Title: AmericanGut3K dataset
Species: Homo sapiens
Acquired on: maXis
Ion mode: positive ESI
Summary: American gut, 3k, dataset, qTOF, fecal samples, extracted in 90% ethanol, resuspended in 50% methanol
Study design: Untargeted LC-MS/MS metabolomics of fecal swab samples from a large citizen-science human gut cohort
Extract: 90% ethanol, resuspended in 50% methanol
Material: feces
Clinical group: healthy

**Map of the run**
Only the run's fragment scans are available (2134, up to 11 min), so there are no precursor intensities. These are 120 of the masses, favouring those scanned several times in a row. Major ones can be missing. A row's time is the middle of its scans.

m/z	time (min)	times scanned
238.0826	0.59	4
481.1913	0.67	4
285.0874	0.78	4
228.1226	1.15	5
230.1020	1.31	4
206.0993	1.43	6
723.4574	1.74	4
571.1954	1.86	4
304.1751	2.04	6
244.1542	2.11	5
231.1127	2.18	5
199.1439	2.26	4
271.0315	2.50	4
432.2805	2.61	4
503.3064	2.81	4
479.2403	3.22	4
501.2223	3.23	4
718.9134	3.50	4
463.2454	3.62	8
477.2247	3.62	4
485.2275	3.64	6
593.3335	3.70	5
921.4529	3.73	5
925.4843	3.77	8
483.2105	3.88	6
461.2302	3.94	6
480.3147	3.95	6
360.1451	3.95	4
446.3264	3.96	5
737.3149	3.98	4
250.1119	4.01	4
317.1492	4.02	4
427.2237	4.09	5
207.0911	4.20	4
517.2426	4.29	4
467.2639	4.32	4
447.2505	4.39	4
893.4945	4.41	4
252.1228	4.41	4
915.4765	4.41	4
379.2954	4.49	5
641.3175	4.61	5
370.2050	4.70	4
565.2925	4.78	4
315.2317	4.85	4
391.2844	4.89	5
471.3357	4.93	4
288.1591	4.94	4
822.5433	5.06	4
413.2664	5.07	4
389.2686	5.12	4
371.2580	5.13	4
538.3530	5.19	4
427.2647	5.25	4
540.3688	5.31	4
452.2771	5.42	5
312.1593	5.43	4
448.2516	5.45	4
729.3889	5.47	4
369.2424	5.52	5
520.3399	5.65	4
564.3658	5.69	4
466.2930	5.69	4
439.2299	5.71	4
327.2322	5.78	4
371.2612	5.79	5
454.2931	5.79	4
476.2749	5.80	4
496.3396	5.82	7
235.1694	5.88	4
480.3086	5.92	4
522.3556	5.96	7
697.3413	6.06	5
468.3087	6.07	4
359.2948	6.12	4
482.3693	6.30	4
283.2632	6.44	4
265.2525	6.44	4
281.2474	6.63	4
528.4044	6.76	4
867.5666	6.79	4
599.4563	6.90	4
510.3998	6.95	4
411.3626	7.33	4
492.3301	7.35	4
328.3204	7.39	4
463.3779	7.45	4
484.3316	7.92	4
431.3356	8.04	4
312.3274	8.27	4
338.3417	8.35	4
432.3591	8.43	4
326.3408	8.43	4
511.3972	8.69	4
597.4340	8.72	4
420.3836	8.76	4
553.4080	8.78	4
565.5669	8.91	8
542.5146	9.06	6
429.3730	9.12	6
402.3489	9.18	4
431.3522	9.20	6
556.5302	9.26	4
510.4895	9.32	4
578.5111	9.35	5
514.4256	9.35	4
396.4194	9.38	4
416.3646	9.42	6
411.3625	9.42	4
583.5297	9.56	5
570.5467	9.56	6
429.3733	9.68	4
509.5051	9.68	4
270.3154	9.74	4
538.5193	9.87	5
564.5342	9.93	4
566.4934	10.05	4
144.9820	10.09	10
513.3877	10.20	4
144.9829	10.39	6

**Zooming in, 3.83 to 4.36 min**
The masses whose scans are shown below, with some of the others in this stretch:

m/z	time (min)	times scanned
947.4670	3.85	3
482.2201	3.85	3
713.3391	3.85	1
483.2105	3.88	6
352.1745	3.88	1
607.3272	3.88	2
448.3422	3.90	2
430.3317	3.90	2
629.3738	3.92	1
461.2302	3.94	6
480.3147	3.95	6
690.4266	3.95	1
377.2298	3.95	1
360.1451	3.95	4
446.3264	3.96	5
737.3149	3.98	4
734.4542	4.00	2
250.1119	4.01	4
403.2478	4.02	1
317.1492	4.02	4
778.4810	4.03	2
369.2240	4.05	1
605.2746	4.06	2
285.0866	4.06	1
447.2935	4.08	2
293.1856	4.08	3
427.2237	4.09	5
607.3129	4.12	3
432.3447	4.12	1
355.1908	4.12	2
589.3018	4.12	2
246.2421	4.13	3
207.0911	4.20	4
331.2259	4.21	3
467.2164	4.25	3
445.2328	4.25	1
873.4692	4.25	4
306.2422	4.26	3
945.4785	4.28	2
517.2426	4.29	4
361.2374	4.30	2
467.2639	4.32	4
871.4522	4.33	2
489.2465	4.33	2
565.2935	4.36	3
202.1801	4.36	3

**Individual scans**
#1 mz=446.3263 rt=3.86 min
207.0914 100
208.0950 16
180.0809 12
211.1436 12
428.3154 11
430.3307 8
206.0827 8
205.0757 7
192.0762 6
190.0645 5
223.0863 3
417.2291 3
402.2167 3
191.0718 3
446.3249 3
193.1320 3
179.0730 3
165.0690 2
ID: Ion formula probably C27H44NO4+.

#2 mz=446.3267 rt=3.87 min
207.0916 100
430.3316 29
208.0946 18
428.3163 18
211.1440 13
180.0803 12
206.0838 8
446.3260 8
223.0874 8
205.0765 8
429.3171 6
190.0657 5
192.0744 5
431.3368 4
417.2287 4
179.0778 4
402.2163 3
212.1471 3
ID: Ion formula probably C27H44NO4+.

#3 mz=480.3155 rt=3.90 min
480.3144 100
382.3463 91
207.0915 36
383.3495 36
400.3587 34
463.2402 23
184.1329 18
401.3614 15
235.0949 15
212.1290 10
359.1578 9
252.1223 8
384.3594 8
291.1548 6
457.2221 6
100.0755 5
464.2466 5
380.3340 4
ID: Mass differences fit SO3 to 400.3587. Low-mass fragments fit 100.0755 C5H10NO+. No confident formula. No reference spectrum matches.

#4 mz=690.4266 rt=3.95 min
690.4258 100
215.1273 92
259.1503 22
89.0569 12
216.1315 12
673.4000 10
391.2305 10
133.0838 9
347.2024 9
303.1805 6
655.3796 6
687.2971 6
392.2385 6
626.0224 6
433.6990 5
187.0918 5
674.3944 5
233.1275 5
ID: Ion formula probably C31H64NO15+. Another ion of the same compound would help confirm this. Estimated probability 0.76.
Fragment ions: 215.1273 C11H19O4+; 303.1805 C15H27O6+; 673.4000 C31H61O15+ (loss of NH3); 674.3944 C30H60NO15+ (loss of CH4); 690.4258 C31H64NO15+ precursor

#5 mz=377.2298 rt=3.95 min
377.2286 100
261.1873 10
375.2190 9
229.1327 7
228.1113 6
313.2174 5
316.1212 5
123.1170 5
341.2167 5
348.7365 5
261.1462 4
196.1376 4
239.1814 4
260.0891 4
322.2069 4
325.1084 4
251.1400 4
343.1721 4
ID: Ion formula probably C20H34NaO5+. This scan alone may not settle the call.

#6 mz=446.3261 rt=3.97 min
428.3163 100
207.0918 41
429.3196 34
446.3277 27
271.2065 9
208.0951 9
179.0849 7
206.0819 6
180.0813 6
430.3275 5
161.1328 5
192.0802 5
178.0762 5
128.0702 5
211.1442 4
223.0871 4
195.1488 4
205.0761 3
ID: Composition C27H44NO4+; not identified further. This scan alone may not settle the call. Estimated probability 0.96.
Fragment ions: 128.0702 C6H10NO2+; 161.1328 C12H17+; 179.0849 C14H11+; 180.0813 C13H10N+; 192.0802 C14H10N+; 428.3163 C27H42NO3+ (loss of H2O); 446.3277 C27H44NO4+ precursor

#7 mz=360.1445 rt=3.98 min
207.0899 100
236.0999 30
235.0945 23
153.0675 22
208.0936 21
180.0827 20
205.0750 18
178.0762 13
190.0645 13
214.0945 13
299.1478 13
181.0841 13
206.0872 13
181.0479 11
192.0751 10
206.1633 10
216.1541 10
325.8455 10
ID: Composition C20H18N5O2+; not identified further. This scan alone may not settle the call.

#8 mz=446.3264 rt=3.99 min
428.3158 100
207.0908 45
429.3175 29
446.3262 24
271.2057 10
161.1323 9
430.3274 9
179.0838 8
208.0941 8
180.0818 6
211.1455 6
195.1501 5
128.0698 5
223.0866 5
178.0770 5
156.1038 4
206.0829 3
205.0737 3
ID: Composition C27H44NO4+; not identified further. Estimated probability 0.97.
Fragment ions: 128.0698 C6H10NO2+; 161.1323 C12H17+; 271.2057 C19H27O+; 428.3158 C27H42NO3+ (loss of H2O); 446.3262 C27H44NO4+ precursor

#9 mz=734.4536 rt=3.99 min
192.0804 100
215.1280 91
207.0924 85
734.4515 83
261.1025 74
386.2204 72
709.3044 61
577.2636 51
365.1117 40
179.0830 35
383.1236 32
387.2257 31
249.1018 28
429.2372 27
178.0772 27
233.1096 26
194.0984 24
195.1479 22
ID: Composition C33H68NO16+; not identified further. This scan alone may not settle the call.

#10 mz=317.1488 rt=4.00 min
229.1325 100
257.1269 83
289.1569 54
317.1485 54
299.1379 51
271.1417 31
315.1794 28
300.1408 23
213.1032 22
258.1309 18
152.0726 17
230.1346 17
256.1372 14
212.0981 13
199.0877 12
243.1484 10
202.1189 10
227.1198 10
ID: C17H21N2O4+; most likely C17H20N2O4 as [M+H]+. No structure assigned.

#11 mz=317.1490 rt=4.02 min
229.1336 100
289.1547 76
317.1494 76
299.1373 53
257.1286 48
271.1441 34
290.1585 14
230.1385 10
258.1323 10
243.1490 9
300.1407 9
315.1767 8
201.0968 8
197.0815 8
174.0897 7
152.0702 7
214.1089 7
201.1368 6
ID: Composition C17H21N2O4+; not identified further. Estimated probability 1.00.
Fragment ions: 152.0702 C8H10NO2+; 229.1336 C14H17N2O+ (loss of C3H4O3); 243.1490 C15H19N2O+ (loss of C2H2O3); 257.1286 C15H17N2O2+ (loss of C2H4O2); 271.1441 C16H19N2O2+ (loss of CH2O2); 289.1547 C16H21N2O3+ (loss of CO); 299.1373 C17H19N2O3+ (loss of H2O); 317.1494 C17H21N2O4+ precursor

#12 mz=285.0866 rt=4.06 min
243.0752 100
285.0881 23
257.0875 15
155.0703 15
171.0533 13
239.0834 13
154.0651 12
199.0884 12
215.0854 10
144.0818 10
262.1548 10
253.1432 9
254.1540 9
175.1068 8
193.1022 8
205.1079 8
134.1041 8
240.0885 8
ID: C15H13N2O4+; most likely C15H12N2O4 as [M+H]+. No structure assigned. Estimated probability 0.71.
Fragment ions: 154.0651 C11H8N+; 243.0752 C13H11N2O3+ (loss of C2H2O); 285.0881 C15H13N2O4+ precursor

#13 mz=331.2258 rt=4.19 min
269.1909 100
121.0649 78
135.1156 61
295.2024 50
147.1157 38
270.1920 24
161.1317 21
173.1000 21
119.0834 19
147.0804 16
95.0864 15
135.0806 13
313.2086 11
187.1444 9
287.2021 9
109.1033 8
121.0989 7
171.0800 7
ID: Ion formula probably C21H31O3+. This scan alone may not settle the call.

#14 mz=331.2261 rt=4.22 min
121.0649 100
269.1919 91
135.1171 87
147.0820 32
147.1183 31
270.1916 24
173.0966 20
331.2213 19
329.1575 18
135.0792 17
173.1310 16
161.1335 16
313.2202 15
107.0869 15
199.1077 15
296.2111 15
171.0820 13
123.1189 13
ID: Composition C21H31O3+; not identified further. This scan alone may not settle the call.

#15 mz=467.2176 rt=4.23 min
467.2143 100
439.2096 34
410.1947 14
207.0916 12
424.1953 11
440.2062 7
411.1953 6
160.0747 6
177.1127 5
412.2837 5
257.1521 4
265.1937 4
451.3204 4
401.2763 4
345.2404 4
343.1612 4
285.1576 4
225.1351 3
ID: Ion formula probably C26H31N2O6+. This scan alone may not settle the call.

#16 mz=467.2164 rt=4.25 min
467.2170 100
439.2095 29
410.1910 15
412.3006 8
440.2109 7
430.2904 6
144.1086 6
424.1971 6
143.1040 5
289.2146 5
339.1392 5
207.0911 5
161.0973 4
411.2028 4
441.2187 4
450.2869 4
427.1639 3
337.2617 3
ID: Ion formula probably C25H28N6NaO2+.

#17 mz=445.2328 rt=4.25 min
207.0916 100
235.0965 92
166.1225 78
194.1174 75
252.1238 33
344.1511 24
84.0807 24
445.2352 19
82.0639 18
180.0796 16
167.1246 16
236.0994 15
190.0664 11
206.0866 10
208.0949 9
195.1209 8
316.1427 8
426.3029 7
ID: C25H29N6O2+; most likely C25H28N6O2 as [M+H]+. No structure assigned. Estimated probability 0.83.
Chance of each structure for C25H28N6O2 [M+H]+: CCCCC(=O)NC1(C(=O)NCc2ccc(-c3ccccc3-c3nn[nH]n3)cc2)CC=CC1 (in silico) (0.12); something else (0.88)
Fragment ions: 84.0807 C5H10N+; 166.1225 C10H16NO+; 180.0796 C13H10N+; 194.1174 C11H16NO2+; 207.0916 C14H11N2+; 235.0965 C14H11N4+; 252.1238 C14H14N5+; 316.1427 C20H18N3O+; 445.2352 C25H29N6O2+ precursor

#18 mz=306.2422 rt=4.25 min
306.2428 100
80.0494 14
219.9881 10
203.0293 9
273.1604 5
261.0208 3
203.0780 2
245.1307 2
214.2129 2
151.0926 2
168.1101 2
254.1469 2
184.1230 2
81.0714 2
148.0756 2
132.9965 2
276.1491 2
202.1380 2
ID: Ion formula probably C19H32NO2+.

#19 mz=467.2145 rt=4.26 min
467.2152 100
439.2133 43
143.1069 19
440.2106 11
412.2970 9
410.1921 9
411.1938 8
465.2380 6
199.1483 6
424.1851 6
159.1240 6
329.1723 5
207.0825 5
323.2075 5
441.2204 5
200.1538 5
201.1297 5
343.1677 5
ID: Appears at about the same time as scan 17, and the two masses fit one molecule, C25H28N6O2, as [M+H]+ there and [M+Na]+ here. That would make the ion C25H28N6NaO2+.

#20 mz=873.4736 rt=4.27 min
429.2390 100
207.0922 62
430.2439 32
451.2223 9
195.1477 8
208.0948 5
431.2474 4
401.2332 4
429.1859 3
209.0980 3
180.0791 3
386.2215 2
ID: Ion formula probably C49H70NaO12+. Another ion of the same compound would help confirm this. Estimated probability 0.62.
Fragment ions: 429.2390 C27H34NaO3+; 451.2223 C29H32NaO3+

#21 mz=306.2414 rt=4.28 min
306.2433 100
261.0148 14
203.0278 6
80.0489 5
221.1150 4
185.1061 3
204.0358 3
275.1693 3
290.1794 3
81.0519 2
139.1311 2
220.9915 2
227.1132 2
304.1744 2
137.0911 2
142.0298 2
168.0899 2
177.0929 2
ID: Ion formula probably C19H32NO2+. This scan alone may not settle the call.

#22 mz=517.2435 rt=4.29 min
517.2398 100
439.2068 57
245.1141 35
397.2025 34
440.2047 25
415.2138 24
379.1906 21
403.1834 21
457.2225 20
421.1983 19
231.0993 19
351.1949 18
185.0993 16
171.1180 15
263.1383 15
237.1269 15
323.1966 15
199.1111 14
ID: Composition C28H37O9+; not identified further. This scan alone may not settle the call.

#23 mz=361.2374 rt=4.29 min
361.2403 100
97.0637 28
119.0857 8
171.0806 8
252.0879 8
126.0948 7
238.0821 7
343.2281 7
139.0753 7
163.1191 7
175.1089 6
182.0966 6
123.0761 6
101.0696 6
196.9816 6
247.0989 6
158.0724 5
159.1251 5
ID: Low-mass fragments fit 119.0857 C9H11+. No confident formula. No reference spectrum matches.

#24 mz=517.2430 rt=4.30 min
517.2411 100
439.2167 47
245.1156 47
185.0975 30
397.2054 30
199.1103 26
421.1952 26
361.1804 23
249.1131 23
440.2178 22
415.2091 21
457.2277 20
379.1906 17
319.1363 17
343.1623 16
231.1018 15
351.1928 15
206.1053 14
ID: Composition C28H37O9+; not identified further. This scan alone may not settle the call.

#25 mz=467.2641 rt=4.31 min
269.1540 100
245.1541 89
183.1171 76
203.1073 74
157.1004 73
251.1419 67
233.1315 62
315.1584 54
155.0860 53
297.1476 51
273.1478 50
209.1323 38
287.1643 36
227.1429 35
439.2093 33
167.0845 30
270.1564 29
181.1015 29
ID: C25H39O8+; most likely C25H38O8 as [M+H]+. No structure assigned. Estimated probability 0.93.
Fragment ions: 155.0860 C12H11+; 157.1004 C12H13+; 167.0845 C13H11+; 181.1015 C14H13+; 183.1171 C14H15+; 209.1323 C16H17+; 227.1429 C16H19O+; 233.1315 C18H17+; 245.1541 C16H21O2+; 251.1419 C18H19O+; 273.1478 C17H21O3+; 287.1643 C18H23O3+

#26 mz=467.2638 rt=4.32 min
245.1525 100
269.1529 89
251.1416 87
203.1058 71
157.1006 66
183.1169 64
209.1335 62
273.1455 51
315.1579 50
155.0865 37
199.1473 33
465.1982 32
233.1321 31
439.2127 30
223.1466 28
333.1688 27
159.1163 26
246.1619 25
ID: C25H39O8+; most likely C25H38O8 as [M+H]+. No structure assigned. Estimated probability 0.93.
Fragment ions: 157.1006 C12H13+; 159.1163 C12H15+; 183.1169 C14H15+; 199.1473 C15H19+; 203.1058 C13H15O2+; 223.1466 C17H19+; 233.1321 C18H17+; 245.1525 C16H21O2+; 246.1619 C16H22O2+•; 251.1416 C18H19O+; 333.1688 C19H25O5+

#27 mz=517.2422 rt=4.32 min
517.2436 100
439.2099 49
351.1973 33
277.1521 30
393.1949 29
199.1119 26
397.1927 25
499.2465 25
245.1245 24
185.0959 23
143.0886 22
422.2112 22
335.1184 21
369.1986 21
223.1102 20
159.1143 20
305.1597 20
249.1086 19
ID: Ion formula probably C28H37O9+. This scan alone may not settle the call.

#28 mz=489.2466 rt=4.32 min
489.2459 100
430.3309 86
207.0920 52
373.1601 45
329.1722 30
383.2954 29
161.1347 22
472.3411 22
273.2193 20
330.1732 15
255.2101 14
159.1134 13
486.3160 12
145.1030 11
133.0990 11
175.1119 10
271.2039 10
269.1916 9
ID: Elutes with scan 25, and the two masses fit one molecule, C25H38O8, as [M+H]+ there and [M+Na]+ here. The ion is then C25H38NaO8+.

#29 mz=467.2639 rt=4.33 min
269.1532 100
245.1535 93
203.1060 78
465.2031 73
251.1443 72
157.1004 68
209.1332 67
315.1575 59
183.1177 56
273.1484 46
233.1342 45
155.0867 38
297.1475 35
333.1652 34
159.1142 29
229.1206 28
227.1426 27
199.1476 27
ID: Ion formula probably C25H39O8+. Another ion of the same compound would help confirm this.

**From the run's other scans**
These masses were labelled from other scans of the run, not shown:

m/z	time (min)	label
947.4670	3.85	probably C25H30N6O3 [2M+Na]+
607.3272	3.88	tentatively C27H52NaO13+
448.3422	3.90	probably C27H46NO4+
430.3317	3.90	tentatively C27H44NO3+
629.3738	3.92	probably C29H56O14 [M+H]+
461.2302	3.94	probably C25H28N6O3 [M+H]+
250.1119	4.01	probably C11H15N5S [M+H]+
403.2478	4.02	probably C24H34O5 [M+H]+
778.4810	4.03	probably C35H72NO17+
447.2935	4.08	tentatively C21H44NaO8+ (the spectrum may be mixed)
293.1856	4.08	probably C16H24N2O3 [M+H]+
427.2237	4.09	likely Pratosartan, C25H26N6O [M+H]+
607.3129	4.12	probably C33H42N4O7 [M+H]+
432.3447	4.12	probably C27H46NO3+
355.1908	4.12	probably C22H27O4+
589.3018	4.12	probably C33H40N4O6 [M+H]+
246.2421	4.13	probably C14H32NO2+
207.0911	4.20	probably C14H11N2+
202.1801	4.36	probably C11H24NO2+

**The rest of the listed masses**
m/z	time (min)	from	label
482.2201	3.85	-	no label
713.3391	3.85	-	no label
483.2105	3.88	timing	probably [M+Na]+ of the molecule that gives 461.2302 (C25H28N6O3)
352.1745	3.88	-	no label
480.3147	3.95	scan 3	no label
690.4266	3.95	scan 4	tentatively C31H64NO15+
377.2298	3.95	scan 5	tentatively C20H34NaO5+
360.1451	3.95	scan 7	probably C20H18N5O2+
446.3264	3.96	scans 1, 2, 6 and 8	tentatively C27H44NO4+
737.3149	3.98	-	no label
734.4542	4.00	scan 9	probably C33H68NO16+
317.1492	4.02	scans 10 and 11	probably C17H20N2O4 [M+H]+
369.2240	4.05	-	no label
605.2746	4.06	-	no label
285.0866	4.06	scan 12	probably C15H12N2O4 [M+H]+
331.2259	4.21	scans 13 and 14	tentatively C21H31O3+
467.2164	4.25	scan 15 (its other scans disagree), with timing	tentatively C26H31N2O6+, though it may just be [M+Na]+ of the molecule that gives 445.2328 (C25H28N6O2)
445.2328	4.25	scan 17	probably C25H28N6O2 [M+H]+
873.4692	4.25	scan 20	tentatively C49H70NaO12+
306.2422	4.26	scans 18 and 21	tentatively C19H32NO2+
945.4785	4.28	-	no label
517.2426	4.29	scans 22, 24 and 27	probably C28H37O9+
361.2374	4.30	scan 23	no label
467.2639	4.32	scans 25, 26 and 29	probably C25H38O8 [M+H]+
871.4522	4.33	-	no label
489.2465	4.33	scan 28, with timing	probably [M+Na]+ of the molecule that gives 467.2639 (C25H38O8)
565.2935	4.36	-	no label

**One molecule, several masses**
- At 3.94 min, 2 masses probably come from one molecule, C25H28N6O3: 461.2302 [M+H]+ and 483.2105 [M+Na]+.
- At 4.32 min, 2 masses probably come from one molecule, C25H38O8: 467.2639 [M+H]+ and 489.2465 [M+Na]+.